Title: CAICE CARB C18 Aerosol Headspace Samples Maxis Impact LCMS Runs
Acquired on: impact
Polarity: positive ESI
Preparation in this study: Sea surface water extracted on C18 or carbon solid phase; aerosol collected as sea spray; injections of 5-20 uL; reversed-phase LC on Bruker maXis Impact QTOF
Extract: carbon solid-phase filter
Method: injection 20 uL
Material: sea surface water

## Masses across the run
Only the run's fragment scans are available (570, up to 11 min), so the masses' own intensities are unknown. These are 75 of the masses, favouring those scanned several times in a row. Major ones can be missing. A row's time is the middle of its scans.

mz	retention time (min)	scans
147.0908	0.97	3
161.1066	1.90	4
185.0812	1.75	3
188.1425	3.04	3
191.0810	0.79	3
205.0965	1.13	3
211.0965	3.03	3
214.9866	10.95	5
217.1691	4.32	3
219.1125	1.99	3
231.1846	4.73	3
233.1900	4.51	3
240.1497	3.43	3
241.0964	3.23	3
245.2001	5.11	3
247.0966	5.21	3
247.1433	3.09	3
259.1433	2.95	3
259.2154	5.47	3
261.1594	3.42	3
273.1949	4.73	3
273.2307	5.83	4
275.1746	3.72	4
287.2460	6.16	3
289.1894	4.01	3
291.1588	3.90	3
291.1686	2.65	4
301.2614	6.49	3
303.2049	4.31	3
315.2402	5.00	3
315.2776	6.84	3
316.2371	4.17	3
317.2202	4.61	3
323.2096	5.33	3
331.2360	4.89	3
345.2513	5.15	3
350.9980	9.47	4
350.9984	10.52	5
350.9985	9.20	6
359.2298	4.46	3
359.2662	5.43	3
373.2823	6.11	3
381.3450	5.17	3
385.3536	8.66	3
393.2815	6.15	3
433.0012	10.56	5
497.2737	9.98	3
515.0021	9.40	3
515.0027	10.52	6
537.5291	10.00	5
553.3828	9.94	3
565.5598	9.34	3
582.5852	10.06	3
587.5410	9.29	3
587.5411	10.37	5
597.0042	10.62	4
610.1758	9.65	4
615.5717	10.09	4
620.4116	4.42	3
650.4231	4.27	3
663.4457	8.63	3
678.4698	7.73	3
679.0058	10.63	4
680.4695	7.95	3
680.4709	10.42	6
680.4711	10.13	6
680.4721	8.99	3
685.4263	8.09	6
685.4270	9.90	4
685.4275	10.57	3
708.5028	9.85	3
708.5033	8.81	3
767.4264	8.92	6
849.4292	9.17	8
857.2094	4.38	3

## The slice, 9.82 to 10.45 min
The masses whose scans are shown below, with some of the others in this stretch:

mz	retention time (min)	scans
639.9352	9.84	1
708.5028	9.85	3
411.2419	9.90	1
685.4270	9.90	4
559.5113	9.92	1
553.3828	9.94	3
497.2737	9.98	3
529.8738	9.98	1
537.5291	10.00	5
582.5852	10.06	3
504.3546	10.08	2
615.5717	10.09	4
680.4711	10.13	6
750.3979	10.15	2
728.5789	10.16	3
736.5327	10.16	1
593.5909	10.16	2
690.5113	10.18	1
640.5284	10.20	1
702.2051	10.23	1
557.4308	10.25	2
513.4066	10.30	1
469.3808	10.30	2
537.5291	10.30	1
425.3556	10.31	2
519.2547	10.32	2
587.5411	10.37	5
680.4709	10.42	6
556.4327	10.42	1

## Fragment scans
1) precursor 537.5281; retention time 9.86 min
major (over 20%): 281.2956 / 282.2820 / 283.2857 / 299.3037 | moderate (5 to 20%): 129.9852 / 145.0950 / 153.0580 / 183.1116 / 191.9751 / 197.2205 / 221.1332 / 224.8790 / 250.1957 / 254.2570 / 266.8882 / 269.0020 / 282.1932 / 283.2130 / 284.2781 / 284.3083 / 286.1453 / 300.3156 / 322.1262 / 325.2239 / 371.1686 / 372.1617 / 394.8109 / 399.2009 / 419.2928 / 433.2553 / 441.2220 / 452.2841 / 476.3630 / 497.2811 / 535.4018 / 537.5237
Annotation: Tentatively N-[2-(hexadecanoylamino)ethyl]hexadecanamide, CCCCCCCCCCCCCCCC(=O)NCCNC(=O)CCCCCCCCCCCCCCC or a related isomer (C34H68N2O2, [M+H]+). A better scan would help confirm this.
Assigned peaks: m/z 299.3037 C18H39N2O+ | m/z 282.2820 C18H36NO+ | m/z 281.2956 C18H37N2+

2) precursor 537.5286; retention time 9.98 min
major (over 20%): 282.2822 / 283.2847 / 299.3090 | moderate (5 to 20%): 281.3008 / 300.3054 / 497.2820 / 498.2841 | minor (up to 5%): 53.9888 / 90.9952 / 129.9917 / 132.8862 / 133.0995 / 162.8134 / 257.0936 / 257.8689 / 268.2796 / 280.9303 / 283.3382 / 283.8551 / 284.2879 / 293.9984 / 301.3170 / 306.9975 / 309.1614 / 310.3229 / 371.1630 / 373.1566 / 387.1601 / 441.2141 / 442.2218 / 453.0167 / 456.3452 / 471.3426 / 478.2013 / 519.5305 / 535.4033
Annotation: Tentatively N-[2-(hexadecanoylamino)ethyl]hexadecanamide, CCCCCCCCCCCCCCCC(=O)NCCNC(=O)CCCCCCCCCCCCCCC or a related isomer (C34H68N2O2, [M+H]+). Class: Fatty Acyls.
Assigned peaks: m/z 299.3090 C18H39N2O+ | m/z 282.2822 C18H36NO+

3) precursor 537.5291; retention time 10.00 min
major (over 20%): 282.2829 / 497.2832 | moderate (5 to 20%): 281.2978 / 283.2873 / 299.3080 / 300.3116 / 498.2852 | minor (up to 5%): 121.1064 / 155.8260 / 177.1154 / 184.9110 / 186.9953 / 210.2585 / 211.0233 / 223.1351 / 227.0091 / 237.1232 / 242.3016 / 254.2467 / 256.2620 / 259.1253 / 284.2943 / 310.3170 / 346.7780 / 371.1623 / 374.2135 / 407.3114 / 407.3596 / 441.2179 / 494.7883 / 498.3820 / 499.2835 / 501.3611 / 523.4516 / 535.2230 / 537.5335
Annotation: Ion formula probably C34H69N2O2+. A better scan would help confirm this. Much of the strong signal is not assigned to this ion.

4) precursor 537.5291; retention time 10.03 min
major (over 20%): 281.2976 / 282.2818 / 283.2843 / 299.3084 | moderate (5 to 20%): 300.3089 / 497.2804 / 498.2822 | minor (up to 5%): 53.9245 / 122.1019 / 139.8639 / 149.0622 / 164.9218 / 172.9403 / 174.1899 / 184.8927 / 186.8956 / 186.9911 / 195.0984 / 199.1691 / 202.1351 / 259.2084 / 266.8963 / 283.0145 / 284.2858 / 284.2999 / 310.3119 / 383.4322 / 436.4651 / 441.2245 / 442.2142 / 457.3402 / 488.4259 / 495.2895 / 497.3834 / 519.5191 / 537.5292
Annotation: Tentatively N-[2-(hexadecanoylamino)ethyl]hexadecanamide, CCCCCCCCCCCCCCCC(=O)NCCNC(=O)CCCCCCCCCCCCCCC or a related isomer (C34H68N2O2, [M+H]+). Class: Fatty Acyls.
Assigned peaks: m/z 537.5292 C34H69N2O2+ (precursor) | m/z 299.3084 C18H39N2O+ | m/z 282.2818 C18H36NO+ | m/z 281.2976 C18H37N2+

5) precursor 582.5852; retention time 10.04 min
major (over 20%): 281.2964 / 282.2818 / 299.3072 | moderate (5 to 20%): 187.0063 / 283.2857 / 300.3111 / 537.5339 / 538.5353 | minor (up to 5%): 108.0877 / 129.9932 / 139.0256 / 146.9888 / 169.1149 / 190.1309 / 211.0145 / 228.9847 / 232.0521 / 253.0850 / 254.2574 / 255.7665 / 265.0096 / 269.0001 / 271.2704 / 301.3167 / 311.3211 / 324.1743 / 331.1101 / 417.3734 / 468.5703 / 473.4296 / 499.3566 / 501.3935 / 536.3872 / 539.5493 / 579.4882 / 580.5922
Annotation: Tentatively N-[2-(hexadecanoylamino)ethyl]octadecanamide, CCCCCCCCCCCCCCCCCC(=O)NCCNC(=O)CCCCCCCCCCCCCCC or a related isomer (C36H72N2O2, [M+NH4]+).
Assigned peaks: m/z 538.5353 C33H68N3O2+ (C3H8 lost) | m/z 537.5339 C34H69N2O2+ (C2H7N lost) | m/z 299.3072 C18H39N2O+ | m/z 282.2818 C18H36NO+ | m/z 281.2964 C18H37N2+

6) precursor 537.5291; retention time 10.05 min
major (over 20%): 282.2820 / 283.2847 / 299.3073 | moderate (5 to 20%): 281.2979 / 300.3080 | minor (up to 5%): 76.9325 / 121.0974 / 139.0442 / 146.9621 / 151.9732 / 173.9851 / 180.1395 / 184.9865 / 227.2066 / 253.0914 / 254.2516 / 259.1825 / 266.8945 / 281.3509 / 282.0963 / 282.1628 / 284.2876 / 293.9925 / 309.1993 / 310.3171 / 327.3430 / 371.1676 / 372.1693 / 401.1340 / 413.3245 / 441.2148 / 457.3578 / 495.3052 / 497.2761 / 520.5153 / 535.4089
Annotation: Tentatively N-[2-(hexadecanoylamino)ethyl]hexadecanamide, CCCCCCCCCCCCCCCC(=O)NCCNC(=O)CCCCCCCCCCCCCCC or a related isomer (C34H68N2O2, [M+H]+). Class: Fatty Acyls.
Assigned peaks: m/z 299.3073 C18H39N2O+ | m/z 282.2820 C18H36NO+ | m/z 281.2979 C18H37N2+

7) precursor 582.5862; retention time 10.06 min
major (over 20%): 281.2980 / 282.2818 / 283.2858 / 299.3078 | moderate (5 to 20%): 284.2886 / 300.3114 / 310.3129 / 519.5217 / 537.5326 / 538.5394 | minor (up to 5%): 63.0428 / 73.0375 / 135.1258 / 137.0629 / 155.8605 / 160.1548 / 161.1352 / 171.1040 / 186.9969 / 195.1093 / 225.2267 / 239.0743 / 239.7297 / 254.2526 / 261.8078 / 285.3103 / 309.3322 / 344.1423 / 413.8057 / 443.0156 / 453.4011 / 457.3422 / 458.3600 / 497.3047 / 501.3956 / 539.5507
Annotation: Tentatively N-[2-(hexadecanoylamino)ethyl]octadecanamide, CCCCCCCCCCCCCCCCCC(=O)NCCNC(=O)CCCCCCCCCCCCCCC or a related isomer (C36H72N2O2, [M+NH4]+).
Assigned peaks: m/z 537.5326 C34H69N2O2+ (C2H7N lost) | m/z 519.5217 C34H67N2O+ | m/z 310.3129 C20H40NO+ | m/z 299.3078 C18H39N2O+ | m/z 282.2818 C18H36NO+ | m/z 281.2980 C18H37N2+

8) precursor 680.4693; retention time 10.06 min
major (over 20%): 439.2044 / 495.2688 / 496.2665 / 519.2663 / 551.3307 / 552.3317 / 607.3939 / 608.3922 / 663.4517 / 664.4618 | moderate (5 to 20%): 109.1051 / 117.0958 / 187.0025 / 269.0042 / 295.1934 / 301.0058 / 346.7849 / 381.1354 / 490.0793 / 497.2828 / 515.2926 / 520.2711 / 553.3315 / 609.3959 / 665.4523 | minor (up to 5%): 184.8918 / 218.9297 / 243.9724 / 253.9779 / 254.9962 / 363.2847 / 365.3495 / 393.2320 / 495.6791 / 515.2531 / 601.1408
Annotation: Ion formula probably C42H67NO4P+. Class: Organic phosphoric acids and derivatives.
Assigned peaks: m/z 663.4517 C42H64O4P+ (NH3 lost) | m/z 608.3922 C37H55NO4P+ (C5H12 lost) | m/z 607.3939 C38H56O4P+ (C4H11N lost) | m/z 551.3307 C34H48O4P+ | m/z 497.2828 C30H42O4P+ | m/z 496.2665 C29H39NO4P+ | m/z 495.2688 C30H40O4P+ | m/z 439.2044 C26H32O4P+

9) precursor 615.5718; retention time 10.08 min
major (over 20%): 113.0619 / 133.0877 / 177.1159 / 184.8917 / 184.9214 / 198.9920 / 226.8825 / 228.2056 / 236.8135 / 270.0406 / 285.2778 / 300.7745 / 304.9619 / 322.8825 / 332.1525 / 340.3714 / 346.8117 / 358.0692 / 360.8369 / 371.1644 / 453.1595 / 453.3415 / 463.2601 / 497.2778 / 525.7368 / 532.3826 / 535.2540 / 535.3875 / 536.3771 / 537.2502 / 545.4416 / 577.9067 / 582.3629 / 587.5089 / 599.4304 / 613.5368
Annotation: Ion formula probably C38H76N2NaO2+. This ion alone may not settle the call.

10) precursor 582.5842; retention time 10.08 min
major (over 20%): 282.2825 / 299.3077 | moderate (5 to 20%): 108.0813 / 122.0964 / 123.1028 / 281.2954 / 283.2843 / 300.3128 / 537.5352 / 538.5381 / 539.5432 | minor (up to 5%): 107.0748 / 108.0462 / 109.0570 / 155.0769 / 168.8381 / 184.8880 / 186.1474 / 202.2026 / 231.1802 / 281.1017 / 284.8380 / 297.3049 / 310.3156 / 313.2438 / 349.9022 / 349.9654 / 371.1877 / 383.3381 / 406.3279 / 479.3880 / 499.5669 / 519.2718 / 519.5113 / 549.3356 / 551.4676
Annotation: Tentatively N-[2-(hexadecanoylamino)ethyl]octadecanamide, CCCCCCCCCCCCCCCCCC(=O)NCCNC(=O)CCCCCCCCCCCCCCC or a related isomer (C36H72N2O2, [M+NH4]+). A better scan would help confirm this.
Assigned peaks: m/z 537.5352 C34H69N2O2+ (C2H7N lost) | m/z 299.3077 C18H39N2O+ | m/z 282.2825 C18H36NO+ | m/z 281.2954 C18H37N2+ | m/z 122.0964 C8H12N+ | m/z 108.0813 C7H10N+

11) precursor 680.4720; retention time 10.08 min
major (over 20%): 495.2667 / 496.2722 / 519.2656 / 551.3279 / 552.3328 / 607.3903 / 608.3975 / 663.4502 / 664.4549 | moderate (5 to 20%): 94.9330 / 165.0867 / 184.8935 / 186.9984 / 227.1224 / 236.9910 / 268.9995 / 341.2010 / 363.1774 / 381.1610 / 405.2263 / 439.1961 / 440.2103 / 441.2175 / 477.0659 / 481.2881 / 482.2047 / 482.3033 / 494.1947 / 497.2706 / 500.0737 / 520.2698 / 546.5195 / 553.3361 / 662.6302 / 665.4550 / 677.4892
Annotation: Ion formula probably C42H67NO4P+. Class: Organic phosphoric acids and derivatives.
Assigned peaks: m/z 663.4502 C42H64O4P+ (NH3 lost) | m/z 607.3903 C38H56O4P+ (C4H11N lost) | m/z 551.3279 C34H48O4P+ | m/z 495.2667 C30H40O4P+ | m/z 481.2881 C30H42O3P+ | m/z 441.2175 C26H34O4P+ | m/z 381.1610 C23H26O3P+ | m/z 363.1774 C27H23O+

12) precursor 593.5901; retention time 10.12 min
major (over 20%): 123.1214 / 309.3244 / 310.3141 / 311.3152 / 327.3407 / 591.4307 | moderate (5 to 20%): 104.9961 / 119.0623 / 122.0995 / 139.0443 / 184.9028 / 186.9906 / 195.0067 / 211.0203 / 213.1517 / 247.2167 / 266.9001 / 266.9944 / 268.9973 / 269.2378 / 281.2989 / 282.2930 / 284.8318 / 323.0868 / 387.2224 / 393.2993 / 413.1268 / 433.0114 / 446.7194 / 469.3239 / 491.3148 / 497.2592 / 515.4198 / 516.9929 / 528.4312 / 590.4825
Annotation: Ion formula probably C38H77N2O2+. A better scan would help confirm this. Much of the strong signal is not assigned to this ion.

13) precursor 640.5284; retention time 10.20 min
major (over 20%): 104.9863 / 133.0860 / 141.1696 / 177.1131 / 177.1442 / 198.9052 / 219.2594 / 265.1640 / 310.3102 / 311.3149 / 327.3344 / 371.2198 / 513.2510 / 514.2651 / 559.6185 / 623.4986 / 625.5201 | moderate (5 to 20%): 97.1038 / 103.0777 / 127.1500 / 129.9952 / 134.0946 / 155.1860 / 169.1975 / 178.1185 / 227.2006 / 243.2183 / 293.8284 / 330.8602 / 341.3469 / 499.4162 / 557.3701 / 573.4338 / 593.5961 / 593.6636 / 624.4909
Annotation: Ion formula probably C34H74NO9+. A better scan would help confirm this.

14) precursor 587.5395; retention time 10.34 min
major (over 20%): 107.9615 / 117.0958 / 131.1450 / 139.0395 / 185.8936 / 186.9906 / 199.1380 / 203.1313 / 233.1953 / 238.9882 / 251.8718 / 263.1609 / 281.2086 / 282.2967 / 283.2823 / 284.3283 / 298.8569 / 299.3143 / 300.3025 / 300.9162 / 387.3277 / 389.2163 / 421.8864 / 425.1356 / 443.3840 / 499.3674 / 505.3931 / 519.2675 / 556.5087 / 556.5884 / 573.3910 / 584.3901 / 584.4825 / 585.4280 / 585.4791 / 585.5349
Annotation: Ion formula probably C36H72N2NaO2+. This ion alone may not settle the call. Much of the strong signal is not assigned to this ion.

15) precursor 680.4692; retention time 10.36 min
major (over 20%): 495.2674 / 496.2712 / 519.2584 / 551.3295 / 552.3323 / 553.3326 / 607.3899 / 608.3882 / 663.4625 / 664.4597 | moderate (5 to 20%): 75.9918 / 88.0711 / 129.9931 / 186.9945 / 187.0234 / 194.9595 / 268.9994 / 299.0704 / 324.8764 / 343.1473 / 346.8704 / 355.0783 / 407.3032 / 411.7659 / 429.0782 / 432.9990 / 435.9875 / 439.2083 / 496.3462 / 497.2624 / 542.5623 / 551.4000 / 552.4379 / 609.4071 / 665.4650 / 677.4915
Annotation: Ion formula probably C42H67NO4P+. A better scan would help confirm this.
Assigned peaks: m/z 609.4071 C38H58O4P+ (C4H9N lost) | m/z 608.3882 C37H55NO4P+ (C5H12 lost) | m/z 607.3899 C38H56O4P+ (C4H11N lost) | m/z 551.3295 C34H48O4P+ | m/z 495.2674 C30H40O4P+ | m/z 439.2083 C26H32O4P+

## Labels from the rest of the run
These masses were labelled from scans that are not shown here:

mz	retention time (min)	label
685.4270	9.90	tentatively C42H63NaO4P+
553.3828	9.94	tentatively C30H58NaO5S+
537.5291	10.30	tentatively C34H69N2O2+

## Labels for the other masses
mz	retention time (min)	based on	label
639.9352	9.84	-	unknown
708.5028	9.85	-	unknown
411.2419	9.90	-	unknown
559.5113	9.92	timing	probably [M+Na]+ of the molecule that gives 537.5291 (tentatively N-[2-(hexadecanoylamino)ethyl]hexadecanamide or an isomer), usually a lab contaminant
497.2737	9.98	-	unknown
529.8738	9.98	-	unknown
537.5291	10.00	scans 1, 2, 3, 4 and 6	tentatively N-[2-(hexadecanoylamino)ethyl]hexadecanamide or an isomer, C34H68N2O2 [M+H]+, usually a lab contaminant
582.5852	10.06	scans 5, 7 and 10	tentatively N-[2-(hexadecanoylamino)ethyl]octadecanamide or an isomer, C36H72N2O2 [M+NH4]+, usually a lab contaminant
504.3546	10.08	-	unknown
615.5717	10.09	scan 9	tentatively C38H76N2NaO2+
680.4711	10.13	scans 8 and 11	tentatively C42H67NO4P+
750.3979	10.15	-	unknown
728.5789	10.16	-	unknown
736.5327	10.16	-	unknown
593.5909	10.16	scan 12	tentatively C38H77N2O2+ (the spectrum may be mixed)
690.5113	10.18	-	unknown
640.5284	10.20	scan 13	tentatively C34H74NO9+
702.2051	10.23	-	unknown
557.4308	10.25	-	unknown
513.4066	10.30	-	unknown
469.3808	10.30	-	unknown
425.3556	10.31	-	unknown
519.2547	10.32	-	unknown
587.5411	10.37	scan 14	tentatively C36H72N2NaO2+ (the spectrum may be mixed)
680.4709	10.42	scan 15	tentatively C42H67NO4P+
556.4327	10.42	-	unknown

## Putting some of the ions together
- At 10.00 min, 2 masses probably come from one molecule, tentatively N-[2-(hexadecanoylamino)ethyl]hexadecanamide or an isomer (C34H68N2O2), usually a lab contaminant: 537.5291 [M+H]+ and 559.5113 [M+Na]+.